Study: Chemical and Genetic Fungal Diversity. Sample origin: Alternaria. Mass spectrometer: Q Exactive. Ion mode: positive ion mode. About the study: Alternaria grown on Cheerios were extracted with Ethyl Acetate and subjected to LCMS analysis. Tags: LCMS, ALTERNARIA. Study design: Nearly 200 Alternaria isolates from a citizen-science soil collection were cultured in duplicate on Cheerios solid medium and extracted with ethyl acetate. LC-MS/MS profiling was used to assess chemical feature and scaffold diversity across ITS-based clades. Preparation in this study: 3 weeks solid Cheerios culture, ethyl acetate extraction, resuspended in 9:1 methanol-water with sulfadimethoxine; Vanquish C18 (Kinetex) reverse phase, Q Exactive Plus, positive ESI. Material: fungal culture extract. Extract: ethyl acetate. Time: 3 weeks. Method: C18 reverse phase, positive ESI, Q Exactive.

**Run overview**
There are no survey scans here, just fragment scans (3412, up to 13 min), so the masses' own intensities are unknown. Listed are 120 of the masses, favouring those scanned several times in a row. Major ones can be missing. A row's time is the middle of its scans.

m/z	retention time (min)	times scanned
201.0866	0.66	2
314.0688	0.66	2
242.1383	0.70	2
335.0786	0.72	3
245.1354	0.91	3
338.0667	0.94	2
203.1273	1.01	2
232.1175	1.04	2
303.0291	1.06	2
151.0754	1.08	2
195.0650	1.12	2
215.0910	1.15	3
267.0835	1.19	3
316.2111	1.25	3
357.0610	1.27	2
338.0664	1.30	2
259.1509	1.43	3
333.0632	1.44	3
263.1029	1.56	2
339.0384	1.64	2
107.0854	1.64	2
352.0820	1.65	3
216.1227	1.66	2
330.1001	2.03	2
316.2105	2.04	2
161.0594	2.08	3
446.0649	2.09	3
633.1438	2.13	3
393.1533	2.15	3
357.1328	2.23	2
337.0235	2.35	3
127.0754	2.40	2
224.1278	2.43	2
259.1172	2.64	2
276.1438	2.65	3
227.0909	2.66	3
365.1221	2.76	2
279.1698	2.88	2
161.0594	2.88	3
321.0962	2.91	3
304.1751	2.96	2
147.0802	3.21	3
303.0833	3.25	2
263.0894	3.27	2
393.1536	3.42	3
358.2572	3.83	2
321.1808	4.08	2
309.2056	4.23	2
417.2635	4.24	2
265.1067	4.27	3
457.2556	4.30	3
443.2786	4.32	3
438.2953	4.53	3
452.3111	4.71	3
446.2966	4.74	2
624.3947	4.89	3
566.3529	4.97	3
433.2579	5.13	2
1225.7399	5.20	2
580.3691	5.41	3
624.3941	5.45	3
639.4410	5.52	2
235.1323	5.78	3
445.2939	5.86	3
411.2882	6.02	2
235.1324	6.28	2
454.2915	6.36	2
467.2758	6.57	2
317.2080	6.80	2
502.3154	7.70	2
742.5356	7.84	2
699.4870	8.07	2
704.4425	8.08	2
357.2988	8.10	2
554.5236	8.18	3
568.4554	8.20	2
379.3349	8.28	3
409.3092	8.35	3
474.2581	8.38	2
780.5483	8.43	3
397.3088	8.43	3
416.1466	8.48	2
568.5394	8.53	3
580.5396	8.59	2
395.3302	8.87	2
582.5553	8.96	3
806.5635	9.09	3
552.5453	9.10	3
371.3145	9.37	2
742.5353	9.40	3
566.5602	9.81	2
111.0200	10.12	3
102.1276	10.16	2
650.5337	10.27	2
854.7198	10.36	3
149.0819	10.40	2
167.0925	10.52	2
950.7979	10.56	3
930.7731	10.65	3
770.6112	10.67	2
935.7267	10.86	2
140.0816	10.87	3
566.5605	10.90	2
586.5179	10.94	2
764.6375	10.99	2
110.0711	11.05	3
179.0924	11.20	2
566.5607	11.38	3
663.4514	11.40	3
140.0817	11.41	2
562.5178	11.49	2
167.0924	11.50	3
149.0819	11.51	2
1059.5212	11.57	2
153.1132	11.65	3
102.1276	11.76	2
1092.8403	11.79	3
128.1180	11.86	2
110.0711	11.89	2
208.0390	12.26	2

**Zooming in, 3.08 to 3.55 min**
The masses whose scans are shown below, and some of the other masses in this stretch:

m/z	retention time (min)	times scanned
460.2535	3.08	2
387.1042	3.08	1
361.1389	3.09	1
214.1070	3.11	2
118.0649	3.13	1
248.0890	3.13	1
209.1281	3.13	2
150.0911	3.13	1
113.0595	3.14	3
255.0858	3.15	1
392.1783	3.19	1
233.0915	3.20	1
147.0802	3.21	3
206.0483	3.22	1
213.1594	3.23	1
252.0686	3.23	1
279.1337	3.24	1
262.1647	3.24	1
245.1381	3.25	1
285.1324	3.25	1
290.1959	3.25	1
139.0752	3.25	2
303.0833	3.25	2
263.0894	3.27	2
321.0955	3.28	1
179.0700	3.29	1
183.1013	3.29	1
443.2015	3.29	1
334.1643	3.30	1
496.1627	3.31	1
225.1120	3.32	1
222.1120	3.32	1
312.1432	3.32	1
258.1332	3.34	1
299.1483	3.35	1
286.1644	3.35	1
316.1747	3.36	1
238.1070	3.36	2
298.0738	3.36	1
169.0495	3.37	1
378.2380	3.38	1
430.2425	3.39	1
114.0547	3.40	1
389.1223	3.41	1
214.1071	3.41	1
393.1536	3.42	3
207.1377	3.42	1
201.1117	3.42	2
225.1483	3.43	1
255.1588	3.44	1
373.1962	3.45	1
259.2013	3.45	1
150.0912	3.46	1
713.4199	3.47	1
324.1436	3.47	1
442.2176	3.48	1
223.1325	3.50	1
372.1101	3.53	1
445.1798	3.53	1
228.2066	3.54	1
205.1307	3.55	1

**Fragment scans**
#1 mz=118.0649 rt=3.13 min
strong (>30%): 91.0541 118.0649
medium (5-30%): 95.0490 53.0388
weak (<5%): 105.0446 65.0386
Composition C8H8N+; not identified further. Estimated probability 1.00.
Peak formulas, by exact mass: 53.0388: C4H5+ (C4H3N lost); 91.0541: C7H7+ (HCN lost); 118.0649: C8H8N+ (precursor)

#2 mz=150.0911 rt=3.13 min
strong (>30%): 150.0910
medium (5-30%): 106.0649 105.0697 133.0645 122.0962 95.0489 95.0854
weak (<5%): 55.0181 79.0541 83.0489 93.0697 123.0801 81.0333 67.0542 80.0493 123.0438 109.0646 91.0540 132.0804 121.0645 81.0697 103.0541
Composition C9H12NO+; not identified further. Estimated probability 0.99.
Peak formulas, by exact mass: 55.0181: C3H3O+ (C6H9N lost); 67.0542: C5H7+ (C4H5NO lost); 79.0541: C6H7+ (C3H5NO lost); 80.0493: C5H6N+ (C4H6O lost); 81.0333: C5H5O+ (C4H7N lost); 81.0697: C6H9+ (C3H3NO lost); 83.0489: C5H7O+ (C4H5N lost); 91.0540: C7H7+ (C2H5NO lost); 93.0697: C7H9+ (C2H3NO lost); 95.0489: C6H7O+ (C3H5N lost); 95.0854: C7H11+ (C2HNO lost); 103.0541: C8H7+ (CH5NO lost); 105.0697: C8H9+ (CH3NO lost); 106.0649: C7H8N+ (C2H4O lost); 109.0646: C7H9O+ (C2H3N lost); 121.0645: C8H9O+ (CH3N lost); 122.0962: C8H12N+ (CO lost); 123.0801: C8H11O+ (HCN lost); 132.0804: C9H10N+ (H2O lost); 133.0645: C9H9O+ (NH3 lost); 150.0910: C9H12NO+ (precursor)

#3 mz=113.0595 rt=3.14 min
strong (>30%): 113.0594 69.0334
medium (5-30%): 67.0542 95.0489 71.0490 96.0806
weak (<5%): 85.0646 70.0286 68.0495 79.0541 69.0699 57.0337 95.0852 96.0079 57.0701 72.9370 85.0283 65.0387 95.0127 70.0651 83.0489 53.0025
Composition C6H9O2+; not identified further. Possibly formed in the source. Estimated probability 1.00.
Peak formulas, by exact mass: 57.0337: C3H5O+ (C3H4O lost); 57.0701: C4H9+ (C2O2 lost); 67.0542: C5H7+ (CH2O2 lost); 69.0334: C4H5O+ (C2H4O lost); 69.0699: C5H9+ (CO2 lost); 71.0490: C4H7O+ (C2H2O lost); 85.0646: C5H9O+ (CO lost); 95.0489: C6H7O+ (H2O lost); 113.0594: C6H9O2+ (precursor)

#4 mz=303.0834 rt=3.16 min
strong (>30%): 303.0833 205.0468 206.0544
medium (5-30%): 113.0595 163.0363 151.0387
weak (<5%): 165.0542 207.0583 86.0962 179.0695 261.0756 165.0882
Likely formula C14H16O6 ([M+Na]+, ion C14H16NaO6+). Estimated probability 0.98.
Peak formulas, by exact mass: 113.0595: C6H9O2+ (C8H7NaO4 lost); 151.0387: C8H7O3+ (C6H9NaO3 lost); 163.0363: C7H8NaO3+ (C7H8O3 lost); 205.0468: C9H10NaO4+ (C5H6O2 lost); 206.0544: C9H11NaO4+•; 303.0833: C14H16NaO6+ (precursor)
Structure candidates for C14H16O6 [M+Na]+, most likely first: COc1cc(C(C)(O)C2OC(=O)C=C2C)oc(=O)c1C (in silico): 14%; COC1=CC(=O)OC2(C)C1C1C(OC)=CC(=O)OC12C: 4%; not listed: 82%

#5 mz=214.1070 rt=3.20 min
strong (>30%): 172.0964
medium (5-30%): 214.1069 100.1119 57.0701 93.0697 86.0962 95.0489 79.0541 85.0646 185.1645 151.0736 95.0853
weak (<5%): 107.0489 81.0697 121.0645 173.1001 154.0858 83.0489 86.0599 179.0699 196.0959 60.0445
Composition C10H16NO4+; not identified further. Estimated probability 1.00.
Peak formulas, by exact mass: 57.0701: C4H9+ (C6H7NO4 lost); 79.0541: C6H7+ (C4H9NO4 lost); 81.0697: C6H9+ (C4H7NO4 lost); 85.0646: C5H9O+ (C5H7NO3 lost); 93.0697: C7H9+ (C3H7NO4 lost); 95.0489: C6H7O+ (C4H9NO3 lost); 95.0853: C7H11+ (C3H5NO4 lost); 107.0489: C7H7O+ (C3H9NO3 lost); 121.0645: C8H9O+ (C2H7NO3 lost); 172.0964: C8H14NO3+ (C2H2O lost); 214.1069: C10H16NO4+ (precursor)

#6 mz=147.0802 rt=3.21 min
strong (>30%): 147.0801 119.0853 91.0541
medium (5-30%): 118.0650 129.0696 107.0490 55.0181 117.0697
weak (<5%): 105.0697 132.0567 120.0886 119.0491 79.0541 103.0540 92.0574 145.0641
Composition C10H11O+; not identified further. Estimated probability 1.00.
Peak formulas, by exact mass: 55.0181: C3H3O+ (C7H8 lost); 79.0541: C6H7+ (C4H4O lost); 91.0541: C7H7+ (C3H4O lost); 103.0540: C8H7+ (C2H4O lost); 105.0697: C8H9+ (C2H2O lost); 107.0490: C7H7O+ (C3H4 lost); 117.0697: C9H9+ (CH2O lost); 119.0491: C8H7O+ (C2H4 lost); 119.0853: C9H11+ (CO lost); 129.0696: C10H9+ (H2O lost); 132.0567: C9H8O+•; 147.0801: C10H11O+ (precursor)

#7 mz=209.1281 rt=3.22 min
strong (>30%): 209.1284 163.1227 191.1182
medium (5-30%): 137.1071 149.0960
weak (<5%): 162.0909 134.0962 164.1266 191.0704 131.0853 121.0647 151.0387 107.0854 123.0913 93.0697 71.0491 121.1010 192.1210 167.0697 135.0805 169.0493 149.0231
Composition C11H17N2O2+; not identified further. Estimated probability 0.98.
Peak formulas, by exact mass: 71.0491: C4H7O+ (C7H10N2O lost); 93.0697: C7H9+ (C4H8N2O2 lost); 107.0854: C8H11+ (C3H6N2O2 lost); 121.0647: C8H9O+ (C3H8N2O lost); 123.0913: C7H11N2+ (C4H6O2 lost); 131.0853: C10H11+ (CH6N2O2 lost); 134.0962: C9H12N+ (C2H5NO2 lost); 137.1071: C8H13N2+ (C3H4O2 lost); 149.0960: C10H13O+ (CH4N2O lost); 162.0909: C10H12NO+ (CH5NO lost); 163.1227: C10H15N2+ (CH2O2 lost); 191.1182: C11H15N2O+ (H2O lost); 209.1284: C11H17N2O2+ (precursor)

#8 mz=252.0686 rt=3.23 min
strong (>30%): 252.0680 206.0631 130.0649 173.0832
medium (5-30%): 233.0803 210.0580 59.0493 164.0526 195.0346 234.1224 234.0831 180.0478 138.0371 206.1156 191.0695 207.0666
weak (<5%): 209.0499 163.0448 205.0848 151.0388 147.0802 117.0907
Composition C12H14NO3S+; not identified further. Estimated probability 0.96.
Peak formulas, by exact mass: 59.0493: C3H7O+ (C9H7NO2S lost); 130.0649: C9H8N+ (C3H6O3S lost); 138.0371: C7H8NS+ (C5H6O3 lost); 147.0802: C10H11O+ (C2H3NO2S lost); 151.0388: C8H7O3+ (C4H7NS lost); 164.0526: C9H10NS+ (C3H4O3 lost); 173.0832: C11H11NO+•; 180.0478: C9H10NOS+ (C3H4O2 lost); 191.0695: C11H11O3+ (CH3NS lost); 195.0346: C9H9NO2S+•; 205.0848: C12H13O3+ (HNS lost); 206.0631: C11H12NOS+ (CH2O2 lost); 210.0580: C10H12NO2S+ (C2H2O lost); 252.0680: C12H14NO3S+ (precursor)

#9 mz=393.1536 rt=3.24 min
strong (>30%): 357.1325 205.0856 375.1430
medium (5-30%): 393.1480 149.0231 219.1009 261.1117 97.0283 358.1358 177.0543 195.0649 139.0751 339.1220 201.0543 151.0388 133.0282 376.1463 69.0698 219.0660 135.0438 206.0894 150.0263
Likely formula C20H24O8 ([M+H]+, ion C20H25O8+). Estimated probability 0.85.
Peak formulas, by exact mass: 69.0698: C5H9+; 97.0283: C5H5O2+; 133.0282: C8H5O2+; 135.0438: C8H7O2+; 139.0751: C8H11O2+; 149.0231: C8H5O3+; 151.0388: C8H7O3+; 177.0543: C10H9O3+; 195.0649: C10H11O4+ (C10H14O4 lost); 201.0543: C12H9O3+ (C8H16O5 lost); 205.0856: C12H13O3+ (C8H12O5 lost); 219.1009: C13H15O3+ (C7H10O5 lost); 261.1117: C15H17O4+ (C5H8O4 lost); 339.1220: C20H19O5+ (3 H2O lost); 357.1325: C20H21O6+ (2 H2O lost); 375.1430: C20H23O7+ (H2O lost)

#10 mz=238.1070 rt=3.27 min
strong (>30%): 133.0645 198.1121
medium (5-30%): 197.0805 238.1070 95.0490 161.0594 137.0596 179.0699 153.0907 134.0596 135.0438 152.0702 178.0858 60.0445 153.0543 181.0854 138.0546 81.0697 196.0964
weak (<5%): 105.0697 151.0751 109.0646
Composition C12H16NO4+; not identified further. Estimated probability 0.98.
Peak formulas, by exact mass: 60.0445: C2H6NO+ (C10H10O3 lost); 81.0697: C6H9+ (C6H7NO4 lost); 95.0490: C6H7O+ (C6H9NO3 lost); 105.0697: C8H9+ (C4H7NO4 lost); 109.0646: C7H9O+ (C5H7NO3 lost); 133.0645: C9H9O+ (C3H7NO3 lost); 134.0596: C8H8NO+ (C4H8O3 lost); 135.0438: C8H7O2+ (C4H9NO2 lost); 137.0596: C8H9O2+ (C4H7NO2 lost); 138.0546: C7H8NO2+ (C5H8O2 lost); 151.0751: C9H11O2+ (C3H5NO2 lost); 152.0702: C8H10NO2+ (C4H6O2 lost); 153.0543: C8H9O3+ (C4H7NO lost); 153.0907: C9H13O2+ (C3H3NO2 lost); 161.0594: C10H9O2+ (C2H7NO2 lost); 178.0858: C10H12NO2+ (C2H4O2 lost); 179.0699: C10H11O3+ (C2H5NO lost); 181.0854: C10H13O3+ (C2H3NO lost); 196.0964: C10H14NO3+ (C2H2O lost); 197.0805: C10H13O4+ (C2H3N lost); 238.1070: C12H16NO4+ (precursor)

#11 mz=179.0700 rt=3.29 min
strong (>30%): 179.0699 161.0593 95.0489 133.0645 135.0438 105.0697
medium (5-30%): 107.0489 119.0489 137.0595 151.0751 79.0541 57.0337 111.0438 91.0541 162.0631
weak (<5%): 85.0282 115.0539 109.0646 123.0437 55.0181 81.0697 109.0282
Likely formula C10H10O3 ([M+H]+, ion C10H11O3+). Estimated probability 0.87.
Peak formulas, by exact mass: 55.0181: C3H3O+ (C7H8O2 lost); 57.0337: C3H5O+ (C7H6O2 lost); 79.0541: C6H7+ (C4H4O3 lost); 81.0697: C6H9+ (C4H2O3 lost); 85.0282: C4H5O2+ (C6H6O lost); 91.0541: C7H7+ (C3H4O3 lost); 95.0489: C6H7O+ (C4H4O2 lost); 105.0697: C8H9+ (C2H2O3 lost); 107.0489: C7H7O+ (C3H4O2 lost); 109.0282: C6H5O2+ (C4H6O lost); 109.0646: C7H9O+ (C3H2O2 lost); 111.0438: C6H7O2+ (C4H4O lost); 115.0539: C9H7+ (CH2O2 + H2O lost); 119.0489: C8H7O+ (C2H4O2 lost); 123.0437: C7H7O2+ (C3H4O lost); 133.0645: C9H9O+ (CH2O2 lost); 135.0438: C8H7O2+ (C2H4O lost); 137.0595: C8H9O2+ (C2H2O lost); 151.0751: C9H11O2+ (CO lost); 161.0593: C10H9O2+ (H2O lost); 179.0699: C10H11O3+ (precursor)
Structure candidates for C10H10O3 [M+H]+, most likely first: 3-methyl-3,4-dihydro-1H-isochromene-5,8-dione, CC1CC2=C(CO1)C(=O)C=CC2=O: 11%; not listed: 89%

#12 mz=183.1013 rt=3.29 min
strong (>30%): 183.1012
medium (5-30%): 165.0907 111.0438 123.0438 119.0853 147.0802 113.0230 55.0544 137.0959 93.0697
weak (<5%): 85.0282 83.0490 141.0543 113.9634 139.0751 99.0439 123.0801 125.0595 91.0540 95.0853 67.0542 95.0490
Composition C10H15O3+; not identified further. Estimated probability 1.00.
Peak formulas, by exact mass: 55.0544: C4H7+ (C6H8O3 lost); 67.0542: C5H7+ (C5H8O3 lost); 83.0490: C5H7O+ (C5H8O2 lost); 85.0282: C4H5O2+ (C6H10O lost); 91.0540: C7H7+ (C3H8O3 lost); 93.0697: C7H9+ (C3H6O3 lost); 95.0490: C6H7O+ (C4H8O2 lost); 95.0853: C7H11+ (C3H4O3 lost); 99.0439: C5H7O2+ (C5H8O lost); 111.0438: C6H7O2+ (C4H8O lost); 113.0230: C5H5O3+ (C5H10 lost); 119.0853: C9H11+ (CH2O2 + H2O lost); 123.0438: C7H7O2+ (C3H8O lost); 123.0801: C8H11O+ (C2H4O2 lost); 125.0595: C7H9O2+ (C3H6O lost); 137.0959: C9H13O+ (CH2O2 lost); 139.0751: C8H11O2+ (C2H4O lost); 141.0543: C7H9O3+ (C3H6 lost); 147.0802: C10H11O+ (2 H2O lost); 165.0907: C10H13O2+ (H2O lost); 183.1012: C10H15O3+ (precursor)

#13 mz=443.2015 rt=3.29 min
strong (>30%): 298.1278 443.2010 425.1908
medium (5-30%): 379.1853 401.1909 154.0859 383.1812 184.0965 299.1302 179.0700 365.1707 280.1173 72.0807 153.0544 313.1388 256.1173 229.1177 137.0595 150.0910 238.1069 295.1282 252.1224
Likely formula C20H30N2O9 ([M+H]+, ion C20H31N2O9+). Estimated probability 0.81. Likely class: Carboxylic acids and derivatives.
Peak formulas, by exact mass: 72.0807: C4H10N+; 137.0595: C8H9O2+; 150.0910: C9H12NO+; 153.0544: C8H9O3+; 154.0859: C8H12NO2+; 179.0700: C10H11O3+; 184.0965: C9H14NO3+; 229.1177: C10H17N2O4+; 238.1069: C12H16NO4+; 252.1224: C13H18NO4+ (C7H13NO5 lost); 256.1173: C12H18NO5+ (C8H13NO4 lost); 280.1173: C14H18NO5+ (C6H13NO4 lost); 295.1282: C14H19N2O5+ (C6H12O4 lost); 298.1278: C14H20NO6+ (C6H11NO3 lost); 313.1388: C14H21N2O6+ (C6H10O3 lost); 365.1707: C18H25N2O6+ (C2H6O3 lost); 379.1853: C19H27N2O6+ (CH2O2 + H2O lost); 383.1812: C18H27N2O7+ (C2H4O2 lost); 401.1909: C18H29N2O8+ (C2H2O lost); 425.1908: C20H29N2O8+ (H2O lost); 443.2010: C20H31N2O9+ (precursor)

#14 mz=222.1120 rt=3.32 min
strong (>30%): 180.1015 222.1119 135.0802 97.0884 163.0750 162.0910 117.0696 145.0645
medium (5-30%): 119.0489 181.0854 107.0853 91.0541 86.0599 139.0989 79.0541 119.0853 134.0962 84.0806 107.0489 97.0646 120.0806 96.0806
Composition C12H16NO3+; not identified further. Estimated probability 1.00.
Peak formulas, by exact mass: 79.0541: C6H7+ (C6H9NO3 lost); 84.0806: C5H10N+ (C7H6O3 lost); 86.0599: C4H8NO+ (C8H8O2 lost); 91.0541: C7H7+ (C5H9NO3 lost); 96.0806: C6H10N+ (C6H6O3 lost); 97.0646: C6H9O+ (C6H7NO2 lost); 107.0489: C7H7O+ (C5H9NO2 lost); 107.0853: C8H11+ (C4H5NO3 lost); 117.0696: C9H9+ (C3H7NO3 lost); 119.0489: C8H7O+ (C4H9NO2 lost); 119.0853: C9H11+ (C3H5NO3 lost); 120.0806: C8H10N+ (C4H6O3 lost); 134.0962: C9H12N+ (C3H4O3 lost); 135.0802: C9H11O+ (C3H5NO2 lost); 145.0645: C10H9O+ (C2H7NO2 lost); 162.0910: C10H12NO+ (C2H4O2 lost); 163.0750: C10H11O2+ (C2H5NO lost); 180.1015: C10H14NO2+ (C2H2O lost); 181.0854: C10H13O3+ (C2H3N lost); 222.1119: C12H16NO3+ (precursor)

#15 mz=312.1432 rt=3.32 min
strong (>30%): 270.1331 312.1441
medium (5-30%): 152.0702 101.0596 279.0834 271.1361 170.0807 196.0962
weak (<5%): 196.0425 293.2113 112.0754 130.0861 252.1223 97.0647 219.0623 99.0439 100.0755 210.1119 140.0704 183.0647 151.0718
Composition C15H22NO6+; not identified further. Estimated probability 0.96.
Peak formulas, by exact mass: 101.0596: C5H9O2+; 152.0702: C8H10NO2+ (C7H12O4 lost); 170.0807: C8H12NO3+ (C7H10O3 lost); 196.0962: C10H14NO3+ (C5H8O3 lost); 270.1331: C13H20NO5+ (C2H2O lost); 312.1441: C15H22NO6+ (precursor)

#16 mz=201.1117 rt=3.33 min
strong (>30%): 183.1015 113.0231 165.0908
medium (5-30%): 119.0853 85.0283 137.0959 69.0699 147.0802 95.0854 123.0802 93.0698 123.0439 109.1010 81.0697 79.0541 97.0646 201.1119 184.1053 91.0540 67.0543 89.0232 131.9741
Composition C10H17O4+; not identified further. Estimated probability 1.00.
Peak formulas, by exact mass: 67.0543: C5H7+ (C5H10O4 lost); 69.0699: C5H9+ (C5H8O4 lost); 79.0541: C6H7+ (C4H10O4 lost); 81.0697: C6H9+ (C4H8O4 lost); 85.0283: C4H5O2+ (C6H12O2 lost); 89.0232: C3H5O3+ (C7H12O lost); 91.0540: C7H7+; 93.0698: C7H9+ (C3H8O4 lost); 95.0854: C7H11+ (C3H6O4 lost); 97.0646: C6H9O+ (C4H8O3 lost); 109.1010: C8H13+ (C2H4O4 lost); 113.0231: C5H5O3+ (C5H12O lost); 119.0853: C9H11+; 123.0439: C7H7O2+; 123.0802: C8H11O+ (C2H6O3 lost); 137.0959: C9H13O+ (CH2O2 + H2O lost); 147.0802: C10H11O+ (3 H2O lost); 165.0908: C10H13O2+ (2 H2O lost); 183.1015: C10H15O3+ (H2O lost); 201.1119: C10H17O4+ (precursor)

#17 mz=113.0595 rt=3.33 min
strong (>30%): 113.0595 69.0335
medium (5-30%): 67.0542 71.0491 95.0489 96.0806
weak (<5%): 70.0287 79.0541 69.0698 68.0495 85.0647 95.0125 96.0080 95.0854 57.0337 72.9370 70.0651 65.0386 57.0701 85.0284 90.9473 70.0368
Composition C6H9O2+; not identified further. Estimated probability 1.00.
Peak formulas, by exact mass: 57.0337: C3H5O+ (C3H4O lost); 67.0542: C5H7+ (CH2O2 lost); 69.0335: C4H5O+ (C2H4O lost); 69.0698: C5H9+ (CO2 lost); 71.0491: C4H7O+ (C2H2O lost); 85.0647: C5H9O+ (CO lost); 95.0489: C6H7O+ (H2O lost); 113.0595: C6H9O2+ (precursor)
Structure candidates for C6H10O3 [M+H-H2O]+, most likely first: (Hydroxyethyl)methacrylate, C=C(C)C(=O)OCCO: 14%; not listed: 86%

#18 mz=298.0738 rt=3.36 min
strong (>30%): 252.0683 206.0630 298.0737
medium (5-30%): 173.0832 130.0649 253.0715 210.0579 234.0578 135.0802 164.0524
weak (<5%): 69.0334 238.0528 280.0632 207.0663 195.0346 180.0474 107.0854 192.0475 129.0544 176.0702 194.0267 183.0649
Composition C13H16NO5S+; not identified further. Estimated probability 0.98.
Peak formulas, by exact mass: 69.0334: C4H5O+; 130.0649: C9H8N+ (C4H8O5S lost); 135.0802: C9H11O+ (C4H5NO4S lost); 164.0524: C9H10NS+ (C4H6O5 lost); 206.0630: C11H12NOS+ (C2H4O4 lost); 210.0579: C10H12NO2S+ (C3H4O3 lost); 234.0578: C12H12NO2S+ (CH2O2 + H2O lost); 238.0528: C11H12NO3S+ (C2H4O2 lost); 252.0683: C12H14NO3S+ (CH2O2 lost); 298.0737: C13H16NO5S+ (precursor)

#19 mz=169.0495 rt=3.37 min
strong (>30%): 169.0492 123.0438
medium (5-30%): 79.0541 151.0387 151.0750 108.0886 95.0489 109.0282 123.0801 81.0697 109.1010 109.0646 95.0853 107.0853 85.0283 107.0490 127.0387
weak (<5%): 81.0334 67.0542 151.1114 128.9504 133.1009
Composition C8H9O4+; not identified further. Estimated probability 1.00.
Peak formulas, by exact mass: 67.0542: C5H7+ (C3H2O4 lost); 79.0541: C6H7+ (C2H2O4 lost); 81.0334: C5H5O+ (C3H4O3 lost); 81.0697: C6H9+ (C2O4 lost); 85.0283: C4H5O2+ (C4H4O2 lost); 95.0489: C6H7O+ (C2H2O3 lost); 107.0490: C7H7O+ (CH2O3 lost); 109.0282: C6H5O2+ (C2H4O2 lost); 123.0438: C7H7O2+ (CH2O2 lost); 127.0387: C6H7O3+ (C2H2O lost); 151.0387: C8H7O3+ (H2O lost); 169.0492: C8H9O4+ (precursor)

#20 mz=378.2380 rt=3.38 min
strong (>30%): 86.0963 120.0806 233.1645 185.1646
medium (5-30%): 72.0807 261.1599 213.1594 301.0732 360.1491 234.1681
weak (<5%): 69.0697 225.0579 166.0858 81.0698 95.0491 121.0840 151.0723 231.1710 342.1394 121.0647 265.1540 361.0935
Likely formula C20H31N3O4 ([M+H]+, ion C20H32N3O4+). Estimated probability 0.97.
Peak formulas, by exact mass: 69.0697: C5H9+; 72.0807: C4H10N+; 81.0698: C6H9+; 86.0963: C5H12N+; 95.0491: C6H7O+; 120.0806: C8H10N+; 166.0858: C9H12NO2+; 185.1646: C10H21N2O+ (C10H11NO3 lost); 213.1594: C11H21N2O2+ (C9H11NO2 lost); 233.1645: C14H21N2O+ (C6H11NO3 lost); 261.1599: C15H21N2O2+ (C5H11NO2 lost)
Structure candidates for C20H31N3O4 [M+H]+, most likely first: Ile-Phe-Val, CCC(C)C(N)C(=O)NC(Cc1ccccc1)C(=O)NC(C(=O)O)C(C)C: 23%; Leu-Phe-Val, CC(C)CC(N)C(=O)NC(Cc1ccccc1)C(=O)NC(C(=O)O)C(C)C: 5%; Leu-Val-Phe, CC(C)CC(N)C(=O)NC(C(=O)NC(Cc1ccccc1)C(=O)O)C(C)C: 4%; not listed: 68%

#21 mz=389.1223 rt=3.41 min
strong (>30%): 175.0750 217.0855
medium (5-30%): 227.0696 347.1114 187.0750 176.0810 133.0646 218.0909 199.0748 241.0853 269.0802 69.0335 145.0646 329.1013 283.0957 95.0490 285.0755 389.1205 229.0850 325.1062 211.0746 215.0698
Likely formula C20H20O8 ([M+H]+, ion C20H21O8+). Estimated probability 0.82.
Peak formulas, by exact mass: 69.0335: C4H5O+; 95.0490: C6H7O+; 133.0646: C9H9O+; 145.0646: C10H9O+; 175.0750: C11H11O2+; 187.0750: C12H11O2+; 199.0748: C13H11O2+ (C7H10O6 lost); 211.0746: C14H11O2+ (C6H10O6 lost); 215.0698: C13H11O3+ (C7H10O5 lost); 217.0855: C13H13O3+ (C7H8O5 lost); 227.0696: C14H11O3+ (C6H10O5 lost); 229.0850: C14H13O3+ (C6H8O5 lost); 241.0853: C15H13O3+ (C5H8O5 lost); 269.0802: C16H13O4+ (C4H8O4 lost); 283.0957: C17H15O4+ (C3H6O4 lost); 285.0755: C16H13O5+ (C4H8O3 lost); 325.1062: C19H17O5+ (CH2O2 + H2O lost); 329.1013: C18H17O6+ (C2H4O2 lost); 347.1114: C18H19O7+ (C2H2O lost); 389.1205: C20H21O8+ (precursor)
Structure candidates for C20H20O8 [M+H]+, most likely first: Epoxyquinol B, CC1OC2C3=C(C(=O)C4OC4C3O)C1C1C(C)OC=C3C(O)C4OC4C(=O)C321: 14%; not listed: 86%

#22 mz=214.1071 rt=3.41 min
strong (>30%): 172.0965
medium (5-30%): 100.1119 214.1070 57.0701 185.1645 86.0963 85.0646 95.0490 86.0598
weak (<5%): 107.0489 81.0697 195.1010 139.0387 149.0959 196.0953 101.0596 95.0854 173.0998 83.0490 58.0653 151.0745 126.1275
Composition C10H16NO4+; not identified further. Estimated probability 1.00.
Peak formulas, by exact mass: 57.0701: C4H9+ (C6H7NO4 lost); 81.0697: C6H9+ (C4H7NO4 lost); 83.0490: C5H7O+ (C5H9NO3 lost); 85.0646: C5H9O+ (C5H7NO3 lost); 86.0598: C4H8NO+ (C6H8O3 lost); 86.0963: C5H12N+ (C5H4O4 lost); 95.0490: C6H7O+ (C4H9NO3 lost); 95.0854: C7H11+ (C3H5NO4 lost); 100.1119: C6H14N+ (C4H2O4 lost); 101.0596: C5H9O2+ (C5H7NO2 lost); 107.0489: C7H7O+ (C3H9NO3 lost); 139.0387: C7H7O3+ (C3H9NO lost); 172.0965: C8H14NO3+ (C2H2O lost); 214.1070: C10H16NO4+ (precursor)

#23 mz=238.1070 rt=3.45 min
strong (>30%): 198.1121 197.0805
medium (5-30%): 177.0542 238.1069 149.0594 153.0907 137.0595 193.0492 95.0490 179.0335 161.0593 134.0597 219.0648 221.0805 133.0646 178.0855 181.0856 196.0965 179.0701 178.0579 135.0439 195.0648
Composition C12H16NO4+; not identified further. Estimated probability 0.94.
Peak formulas, by exact mass: 95.0490: C6H7O+ (C6H9NO3 lost); 133.0646: C9H9O+ (C3H7NO3 lost); 134.0597: C8H8NO+ (C4H8O3 lost); 135.0439: C8H7O2+ (C4H9NO2 lost); 137.0595: C8H9O2+ (C4H7NO2 lost); 149.0594: C9H9O2+ (C3H7NO2 lost); 153.0907: C9H13O2+ (C3H3NO2 lost); 161.0593: C10H9O2+ (C2H7NO2 lost); 177.0542: C10H9O3+ (C2H7NO lost); 178.0855: C10H12NO2+ (C2H4O2 lost); 179.0335: C9H7O4+ (C3H9N lost); 179.0701: C10H11O3+ (C2H5NO lost); 181.0856: C10H13O3+ (C2H3NO lost); 193.0492: C10H9O4+ (C2H7N lost); 195.0648: C10H11O4+ (C2H5N lost); 196.0965: C10H14NO3+ (C2H2O lost); 197.0805: C10H13O4+ (C2H3N lost); 221.0805: C12H13O4+ (NH3 lost); 238.1069: C12H16NO4+ (precursor)

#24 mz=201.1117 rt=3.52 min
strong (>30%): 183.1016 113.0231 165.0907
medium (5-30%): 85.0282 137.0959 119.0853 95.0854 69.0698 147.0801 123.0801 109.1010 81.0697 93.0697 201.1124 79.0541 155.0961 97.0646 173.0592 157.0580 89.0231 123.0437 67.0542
Composition C10H17O4+; not identified further. Estimated probability 1.00.
Peak formulas, by exact mass: 67.0542: C5H7+ (C5H10O4 lost); 69.0698: C5H9+ (C5H8O4 lost); 79.0541: C6H7+ (C4H10O4 lost); 81.0697: C6H9+ (C4H8O4 lost); 85.0282: C4H5O2+ (C6H12O2 lost); 89.0231: C3H5O3+ (C7H12O lost); 93.0697: C7H9+ (C3H8O4 lost); 95.0854: C7H11+ (C3H6O4 lost); 97.0646: C6H9O+ (C4H8O3 lost); 109.1010: C8H13+ (C2H4O4 lost); 113.0231: C5H5O3+ (C5H12O lost); 119.0853: C9H11+; 123.0437: C7H7O2+; 123.0801: C8H11O+ (C2H6O3 lost); 137.0959: C9H13O+ (CH2O2 + H2O lost); 147.0801: C10H11O+ (3 H2O lost); 165.0907: C10H13O2+ (2 H2O lost); 183.1016: C10H15O3+ (H2O lost); 201.1124: C10H17O4+ (precursor)

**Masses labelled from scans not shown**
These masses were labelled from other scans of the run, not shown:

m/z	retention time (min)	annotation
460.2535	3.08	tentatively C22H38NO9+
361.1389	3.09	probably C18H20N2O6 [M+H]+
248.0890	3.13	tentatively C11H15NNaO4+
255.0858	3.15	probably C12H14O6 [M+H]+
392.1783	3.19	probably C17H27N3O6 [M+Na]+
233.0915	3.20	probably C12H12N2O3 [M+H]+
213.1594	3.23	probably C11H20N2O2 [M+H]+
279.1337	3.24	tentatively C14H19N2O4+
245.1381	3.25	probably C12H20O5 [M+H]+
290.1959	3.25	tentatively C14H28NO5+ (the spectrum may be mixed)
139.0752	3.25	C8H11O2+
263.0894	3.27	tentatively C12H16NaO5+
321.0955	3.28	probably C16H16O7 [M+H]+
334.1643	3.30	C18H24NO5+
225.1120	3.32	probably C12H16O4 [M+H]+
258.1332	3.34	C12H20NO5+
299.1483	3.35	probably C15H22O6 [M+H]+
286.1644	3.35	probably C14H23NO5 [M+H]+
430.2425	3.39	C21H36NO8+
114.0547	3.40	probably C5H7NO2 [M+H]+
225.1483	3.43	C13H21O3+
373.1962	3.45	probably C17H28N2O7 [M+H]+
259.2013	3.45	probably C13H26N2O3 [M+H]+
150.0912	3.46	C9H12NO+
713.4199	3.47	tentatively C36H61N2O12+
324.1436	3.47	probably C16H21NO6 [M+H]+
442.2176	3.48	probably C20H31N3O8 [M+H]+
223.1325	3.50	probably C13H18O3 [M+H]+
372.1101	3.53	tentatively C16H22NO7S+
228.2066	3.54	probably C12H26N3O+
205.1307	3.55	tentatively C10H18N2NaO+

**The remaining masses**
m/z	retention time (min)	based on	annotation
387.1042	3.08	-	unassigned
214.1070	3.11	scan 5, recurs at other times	C10H16NO4+ (perhaps background, or a peak's tail)
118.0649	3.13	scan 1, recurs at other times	C8H8N+ (perhaps background, or a peak's tail)
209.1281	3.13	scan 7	C11H17N2O2+
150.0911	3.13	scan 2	C9H12NO+
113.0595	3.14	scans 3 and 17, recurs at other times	C6H9O2+ (perhaps background, or a peak's tail)
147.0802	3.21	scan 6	C10H11O+
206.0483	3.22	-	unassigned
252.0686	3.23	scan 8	C12H14NO3S+
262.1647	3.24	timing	probably [M+NH4]+ of the molecule that gives 245.1381 (C12H20O5)
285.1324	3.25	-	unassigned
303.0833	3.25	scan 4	probably C14H16O6 [M+Na]+
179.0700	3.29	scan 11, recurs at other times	probably C10H10O3 [M+H]+ (perhaps background, or a peak's tail)
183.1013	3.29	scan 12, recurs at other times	C10H15O3+ (perhaps background, or a peak's tail)
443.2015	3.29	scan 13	probably C20H30N2O9 [M+H]+
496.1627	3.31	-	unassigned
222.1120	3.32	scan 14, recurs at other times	C12H16NO3+ (perhaps background, or a peak's tail)
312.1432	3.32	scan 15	C15H22NO6+
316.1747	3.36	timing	probably [M+NH4]+ of the molecule that gives 299.1483 (C15H22O6)
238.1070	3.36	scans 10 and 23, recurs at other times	C12H16NO4+ (perhaps background, or a peak's tail)
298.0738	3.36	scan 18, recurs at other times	C13H16NO5S+ (perhaps background, or a peak's tail)
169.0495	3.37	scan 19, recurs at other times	C8H9O4+ (perhaps background, or a peak's tail)
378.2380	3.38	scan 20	probably C20H31N3O4 [M+H]+
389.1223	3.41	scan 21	probably C20H20O8 [M+H]+
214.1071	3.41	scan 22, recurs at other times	C10H16NO4+ (perhaps background, or a peak's tail)
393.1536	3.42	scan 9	probably C20H24O8 [M+H]+
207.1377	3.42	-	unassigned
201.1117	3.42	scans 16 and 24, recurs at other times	C10H17O4+ (perhaps background, or a peak's tail)
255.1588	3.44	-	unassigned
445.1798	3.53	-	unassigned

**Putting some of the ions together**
- At 3.25 min, 2 masses probably come from one molecule, C12H20O5: 245.1381 [M+H]+ and 262.1647 [M+NH4]+.
- At 3.35 min, 2 masses probably come from one molecule, C15H22O6: 299.1483 [M+H]+ and 316.1747 [M+NH4]+.